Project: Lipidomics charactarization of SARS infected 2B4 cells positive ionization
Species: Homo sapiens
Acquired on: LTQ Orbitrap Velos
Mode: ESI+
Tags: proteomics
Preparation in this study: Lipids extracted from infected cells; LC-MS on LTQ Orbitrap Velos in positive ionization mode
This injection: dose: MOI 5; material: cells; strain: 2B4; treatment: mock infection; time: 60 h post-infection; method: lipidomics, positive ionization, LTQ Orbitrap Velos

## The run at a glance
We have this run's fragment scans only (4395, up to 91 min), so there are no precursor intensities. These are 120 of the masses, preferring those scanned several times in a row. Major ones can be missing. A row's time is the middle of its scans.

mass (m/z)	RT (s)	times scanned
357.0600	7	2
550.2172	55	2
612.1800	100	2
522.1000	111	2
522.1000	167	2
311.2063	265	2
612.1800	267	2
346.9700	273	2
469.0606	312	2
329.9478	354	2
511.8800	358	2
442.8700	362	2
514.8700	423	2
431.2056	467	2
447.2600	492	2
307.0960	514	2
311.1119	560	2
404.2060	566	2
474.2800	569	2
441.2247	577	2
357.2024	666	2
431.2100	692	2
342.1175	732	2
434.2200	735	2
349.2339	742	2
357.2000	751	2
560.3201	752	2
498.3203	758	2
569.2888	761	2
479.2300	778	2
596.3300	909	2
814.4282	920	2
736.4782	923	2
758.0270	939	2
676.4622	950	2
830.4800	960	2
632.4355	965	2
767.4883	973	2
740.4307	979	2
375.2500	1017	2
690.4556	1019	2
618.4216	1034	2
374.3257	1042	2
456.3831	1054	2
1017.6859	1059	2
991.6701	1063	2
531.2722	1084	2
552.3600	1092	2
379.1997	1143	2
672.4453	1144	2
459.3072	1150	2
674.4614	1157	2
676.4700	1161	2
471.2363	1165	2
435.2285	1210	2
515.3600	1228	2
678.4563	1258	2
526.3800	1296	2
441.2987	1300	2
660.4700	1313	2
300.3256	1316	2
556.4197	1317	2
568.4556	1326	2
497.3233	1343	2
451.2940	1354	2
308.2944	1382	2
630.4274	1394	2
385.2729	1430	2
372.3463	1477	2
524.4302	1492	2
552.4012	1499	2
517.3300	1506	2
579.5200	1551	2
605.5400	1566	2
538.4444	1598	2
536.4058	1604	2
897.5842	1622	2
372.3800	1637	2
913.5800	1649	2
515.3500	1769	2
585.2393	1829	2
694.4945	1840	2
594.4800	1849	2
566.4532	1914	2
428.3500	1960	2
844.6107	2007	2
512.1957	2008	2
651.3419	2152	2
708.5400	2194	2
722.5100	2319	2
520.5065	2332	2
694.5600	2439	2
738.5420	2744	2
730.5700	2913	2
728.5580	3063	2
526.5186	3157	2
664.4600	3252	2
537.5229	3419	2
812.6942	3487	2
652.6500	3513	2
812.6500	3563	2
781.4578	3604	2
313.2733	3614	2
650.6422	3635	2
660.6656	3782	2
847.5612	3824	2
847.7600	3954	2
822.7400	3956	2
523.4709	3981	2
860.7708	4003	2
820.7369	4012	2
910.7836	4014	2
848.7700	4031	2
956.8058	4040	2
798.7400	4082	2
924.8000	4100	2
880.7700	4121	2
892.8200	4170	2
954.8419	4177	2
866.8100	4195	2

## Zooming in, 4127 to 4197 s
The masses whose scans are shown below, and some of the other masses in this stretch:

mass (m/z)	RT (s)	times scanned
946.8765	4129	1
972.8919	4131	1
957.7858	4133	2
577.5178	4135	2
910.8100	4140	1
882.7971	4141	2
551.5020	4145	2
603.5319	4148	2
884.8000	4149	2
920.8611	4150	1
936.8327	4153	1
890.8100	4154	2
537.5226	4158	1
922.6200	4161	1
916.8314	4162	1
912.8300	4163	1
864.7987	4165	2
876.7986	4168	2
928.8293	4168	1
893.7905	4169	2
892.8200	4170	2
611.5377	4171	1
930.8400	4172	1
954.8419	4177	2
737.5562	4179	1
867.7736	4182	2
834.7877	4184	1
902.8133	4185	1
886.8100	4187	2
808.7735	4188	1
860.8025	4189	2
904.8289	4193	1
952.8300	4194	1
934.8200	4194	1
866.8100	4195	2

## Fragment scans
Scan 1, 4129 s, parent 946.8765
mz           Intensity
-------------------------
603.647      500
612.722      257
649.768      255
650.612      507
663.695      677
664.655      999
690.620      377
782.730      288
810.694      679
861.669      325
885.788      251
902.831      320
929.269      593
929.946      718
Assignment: Ion formula probably C60H116NO6+.

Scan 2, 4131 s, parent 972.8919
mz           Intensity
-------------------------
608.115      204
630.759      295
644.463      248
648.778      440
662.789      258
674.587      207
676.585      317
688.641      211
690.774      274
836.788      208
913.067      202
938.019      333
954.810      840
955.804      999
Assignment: Ion formula probably C62H118NO6+.

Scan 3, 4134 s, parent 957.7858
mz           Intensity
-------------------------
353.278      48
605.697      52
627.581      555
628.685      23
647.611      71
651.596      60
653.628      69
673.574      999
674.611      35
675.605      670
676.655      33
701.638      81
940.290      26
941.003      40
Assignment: C61H106NaO6+; most likely C61H106O6 as [M+Na]+. No structure assigned. Confidence 0.92. Likely class: Glycerolipids. A better scan would help confirm this.
Assigned peaks: 605.697 C43H89+ | 701.638 C44H86NaO4+

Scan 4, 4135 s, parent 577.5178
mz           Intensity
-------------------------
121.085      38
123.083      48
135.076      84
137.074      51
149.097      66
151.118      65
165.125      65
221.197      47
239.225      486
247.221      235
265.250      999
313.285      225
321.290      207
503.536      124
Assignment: Composition C37H69O4+; not identified further. A better scan would help confirm this. Some main peaks are unassigned, so the spectrum may be mixed.

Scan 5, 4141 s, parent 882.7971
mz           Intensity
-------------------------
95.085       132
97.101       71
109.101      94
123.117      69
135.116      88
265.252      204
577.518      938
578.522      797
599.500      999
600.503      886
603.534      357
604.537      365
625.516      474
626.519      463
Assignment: By mass alone: 135.116 C10H15+, 123.117 C9H15+, 109.101 C8H13+, 97.101 C7H13+, 95.085 C7H11+.

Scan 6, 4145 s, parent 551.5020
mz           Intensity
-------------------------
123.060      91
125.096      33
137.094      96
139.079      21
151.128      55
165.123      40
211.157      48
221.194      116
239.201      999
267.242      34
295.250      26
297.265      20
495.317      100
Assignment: Composition C35H67O4+; not identified further. Confidence 0.98. Likely class: Glycerolipids. A better scan would help confirm this.
Assigned peaks: 239.201 C15H27O2+

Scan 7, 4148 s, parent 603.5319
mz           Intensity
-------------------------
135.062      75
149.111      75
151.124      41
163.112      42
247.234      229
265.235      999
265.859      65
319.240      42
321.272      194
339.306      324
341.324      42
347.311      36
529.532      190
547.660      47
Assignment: Composition C39H71O4+; not identified further. A better scan would help confirm this. Some main peaks are unassigned, so the spectrum may be mixed.

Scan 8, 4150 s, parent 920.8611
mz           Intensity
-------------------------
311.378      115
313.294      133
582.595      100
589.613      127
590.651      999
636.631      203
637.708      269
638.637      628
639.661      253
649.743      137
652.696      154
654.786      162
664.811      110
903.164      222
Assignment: Ion formula probably C58H114NO6+.

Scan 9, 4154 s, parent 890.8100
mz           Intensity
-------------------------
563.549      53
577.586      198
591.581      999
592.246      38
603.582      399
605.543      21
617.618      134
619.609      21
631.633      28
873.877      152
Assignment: Ion formula probably C56H108NO6+. A better scan would help confirm this.

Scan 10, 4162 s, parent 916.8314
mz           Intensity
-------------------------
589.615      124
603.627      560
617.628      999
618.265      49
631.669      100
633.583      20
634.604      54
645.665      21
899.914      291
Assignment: Composition C58H110NO6+; not identified further. A better scan would help confirm this.

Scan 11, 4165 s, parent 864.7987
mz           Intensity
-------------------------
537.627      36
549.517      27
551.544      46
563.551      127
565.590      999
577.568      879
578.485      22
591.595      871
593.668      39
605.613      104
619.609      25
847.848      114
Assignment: Composition C54H106NO6+; not identified further. Confidence 0.96. Likely class: Glycerolipids. A better scan would help confirm this.
Assigned peaks: 565.590 C38H77O2+

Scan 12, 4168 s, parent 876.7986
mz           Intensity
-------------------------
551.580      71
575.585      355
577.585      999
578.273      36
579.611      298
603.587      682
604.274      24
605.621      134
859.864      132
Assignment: Ion formula probably C55H106NO6+. A better scan would help confirm this.

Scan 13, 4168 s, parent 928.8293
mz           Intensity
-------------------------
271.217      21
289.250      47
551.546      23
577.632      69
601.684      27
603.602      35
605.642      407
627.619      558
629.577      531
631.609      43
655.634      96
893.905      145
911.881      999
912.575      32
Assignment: Ion formula probably C59H110NO6+.

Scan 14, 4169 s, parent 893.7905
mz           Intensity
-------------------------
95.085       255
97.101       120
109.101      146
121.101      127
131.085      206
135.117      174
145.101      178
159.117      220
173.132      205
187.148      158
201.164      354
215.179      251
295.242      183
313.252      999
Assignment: By mass alone: 173.132 C13H17+, 159.117 C12H15+, 145.101 C11H13+, 135.117 C10H15+, 131.085 C10H11+, 121.101 C9H13+, 109.101 C8H13+, 97.101 C7H13+, 95.085 C7H11+.

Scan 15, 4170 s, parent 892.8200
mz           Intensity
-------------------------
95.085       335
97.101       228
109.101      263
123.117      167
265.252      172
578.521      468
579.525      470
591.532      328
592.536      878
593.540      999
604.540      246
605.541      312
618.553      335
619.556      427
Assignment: Ion formula probably C56H108NO6+. Confidence 0.88. Likely class: Glycerolipids. The selected precursor is its M+2 isotope peak.

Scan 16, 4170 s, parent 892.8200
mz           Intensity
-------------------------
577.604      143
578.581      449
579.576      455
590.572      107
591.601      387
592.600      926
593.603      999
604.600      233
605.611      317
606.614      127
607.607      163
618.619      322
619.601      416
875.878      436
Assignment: Ion formula probably C56H108NO6+. The selected precursor is its M+2 isotope peak.

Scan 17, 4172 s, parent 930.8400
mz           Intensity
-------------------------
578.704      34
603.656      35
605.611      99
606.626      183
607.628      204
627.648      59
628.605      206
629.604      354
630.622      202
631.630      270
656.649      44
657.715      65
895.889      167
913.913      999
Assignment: Ion formula probably C59H110NO6+. The selected precursor is its M+2 isotope peak.

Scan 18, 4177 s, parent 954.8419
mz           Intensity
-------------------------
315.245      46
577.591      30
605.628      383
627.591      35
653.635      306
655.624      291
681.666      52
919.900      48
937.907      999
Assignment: Composition C61H112NO6+; not identified further. A better scan would help confirm this. Some main peaks are unassigned, so the spectrum may be mixed.

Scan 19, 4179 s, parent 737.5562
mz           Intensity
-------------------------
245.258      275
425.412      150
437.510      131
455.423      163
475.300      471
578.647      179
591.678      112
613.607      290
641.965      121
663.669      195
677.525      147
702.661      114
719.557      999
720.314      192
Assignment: Ion formula probably C42H78N2O6P+. A better scan would help confirm this.

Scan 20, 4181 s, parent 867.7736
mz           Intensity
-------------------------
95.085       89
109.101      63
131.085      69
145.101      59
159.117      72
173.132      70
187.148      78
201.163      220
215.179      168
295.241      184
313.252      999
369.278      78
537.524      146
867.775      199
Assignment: Ion formula probably C57H103O5+. A better scan would help confirm this. Confidence 0.75.
Assigned peaks: 95.085 C7H11+ | 109.101 C8H13+ | 131.085 C10H11+ | 145.101 C11H13+ | 159.117 C12H15+ | 173.132 C13H17+ | 187.148 C14H19+ | 201.163 C15H21+ | 215.179 C16H23+ | 295.241 C22H31+ | 313.252 C22H33O+ | 369.278 C25H37O2+ | 537.524 C35H69O3+ | 867.775 C57H103O5+ precursor

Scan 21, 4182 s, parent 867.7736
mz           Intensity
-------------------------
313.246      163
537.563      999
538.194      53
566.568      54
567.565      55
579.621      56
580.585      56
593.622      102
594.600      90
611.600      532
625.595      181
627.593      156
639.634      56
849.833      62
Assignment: Ion formula probably C57H103O5+. A better scan would help confirm this.

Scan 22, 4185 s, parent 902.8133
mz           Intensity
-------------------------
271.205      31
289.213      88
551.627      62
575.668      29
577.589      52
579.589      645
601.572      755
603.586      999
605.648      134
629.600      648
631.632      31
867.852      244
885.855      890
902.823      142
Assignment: Ion formula probably C57H108NO6+.

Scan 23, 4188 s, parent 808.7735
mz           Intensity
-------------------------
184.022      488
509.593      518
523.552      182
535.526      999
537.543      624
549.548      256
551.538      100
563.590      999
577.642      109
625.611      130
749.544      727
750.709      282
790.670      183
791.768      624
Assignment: Ion formula probably C51H102NO5+.

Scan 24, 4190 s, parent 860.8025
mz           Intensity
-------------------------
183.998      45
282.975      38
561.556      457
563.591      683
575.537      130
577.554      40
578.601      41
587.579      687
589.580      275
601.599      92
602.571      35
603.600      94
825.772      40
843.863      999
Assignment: Ion formula probably C55H106NO5+. A better scan would help confirm this. Some main peaks are unassigned, so the spectrum may be mixed.

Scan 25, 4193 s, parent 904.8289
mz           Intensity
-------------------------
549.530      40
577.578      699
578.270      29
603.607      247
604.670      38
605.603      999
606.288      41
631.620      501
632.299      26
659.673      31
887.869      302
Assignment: Ion formula probably C57H110NO6+.

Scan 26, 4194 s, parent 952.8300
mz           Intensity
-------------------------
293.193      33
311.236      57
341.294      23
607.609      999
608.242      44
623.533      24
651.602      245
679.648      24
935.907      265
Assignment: Ion formula probably C61H110NO6+.

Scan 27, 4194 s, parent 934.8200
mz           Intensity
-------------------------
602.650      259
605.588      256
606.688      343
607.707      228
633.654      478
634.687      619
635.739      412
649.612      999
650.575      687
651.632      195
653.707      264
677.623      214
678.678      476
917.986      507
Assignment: Ion formula probably C61H108NO5+. Confidence 0.55.
Assigned peaks: 605.588 C40H77O3+ | 606.688 C42H88N+ | 633.654 C43H85O2+ | 634.687 C43H88NO+ | 649.612 C42H81O4+ | 651.632 C45H81NO+• | 677.623 C47H81O2+ | 678.678 C44H88NO3+

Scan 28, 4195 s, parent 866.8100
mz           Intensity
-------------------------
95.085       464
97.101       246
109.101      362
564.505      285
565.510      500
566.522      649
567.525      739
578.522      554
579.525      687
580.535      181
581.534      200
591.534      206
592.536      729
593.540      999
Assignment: By mass alone: 109.101 C8H13+, 97.101 C7H13+, 95.085 C7H11+.

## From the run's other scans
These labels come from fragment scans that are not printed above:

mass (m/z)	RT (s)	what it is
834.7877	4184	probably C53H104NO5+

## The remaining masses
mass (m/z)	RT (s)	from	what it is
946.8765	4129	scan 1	tentatively C60H116NO6+
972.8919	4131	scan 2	tentatively C62H118NO6+
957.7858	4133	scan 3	probably C61H106O6 [M+Na]+
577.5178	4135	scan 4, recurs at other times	probably C37H69O4+ (the spectrum may be mixed) (perhaps background, or a peak's tail)
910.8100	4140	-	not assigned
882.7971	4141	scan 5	not assigned
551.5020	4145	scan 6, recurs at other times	probably C35H67O4+ (perhaps background, or a peak's tail)
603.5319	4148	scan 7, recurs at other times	probably C39H71O4+ (the spectrum may be mixed) (perhaps background, or a peak's tail)
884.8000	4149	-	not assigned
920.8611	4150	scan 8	tentatively C58H114NO6+
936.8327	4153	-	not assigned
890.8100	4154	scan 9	tentatively C56H108NO6+
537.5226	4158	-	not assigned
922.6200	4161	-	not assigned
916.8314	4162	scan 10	probably C58H110NO6+
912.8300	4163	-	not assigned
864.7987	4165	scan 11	probably C54H106NO6+
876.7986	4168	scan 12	tentatively C55H106NO6+
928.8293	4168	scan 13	tentatively C59H110NO6+
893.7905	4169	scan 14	not assigned
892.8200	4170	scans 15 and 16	perhaps an isotope peak of C56H108NO6+
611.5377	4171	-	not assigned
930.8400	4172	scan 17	perhaps an isotope peak of C59H110NO6+
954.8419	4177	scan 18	probably C61H112NO6+ (the spectrum may be mixed)
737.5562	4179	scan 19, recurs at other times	tentatively C42H78N2O6P+ (perhaps background, or a peak's tail)
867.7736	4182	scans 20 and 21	tentatively C57H103O5+
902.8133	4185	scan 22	tentatively C57H108NO6+
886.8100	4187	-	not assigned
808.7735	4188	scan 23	tentatively C51H102NO5+
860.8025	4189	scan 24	tentatively C55H106NO5+ (the spectrum may be mixed)
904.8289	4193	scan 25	tentatively C57H110NO6+
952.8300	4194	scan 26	tentatively C61H110NO6+
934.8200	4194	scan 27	tentatively C61H108NO5+
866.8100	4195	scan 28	not assigned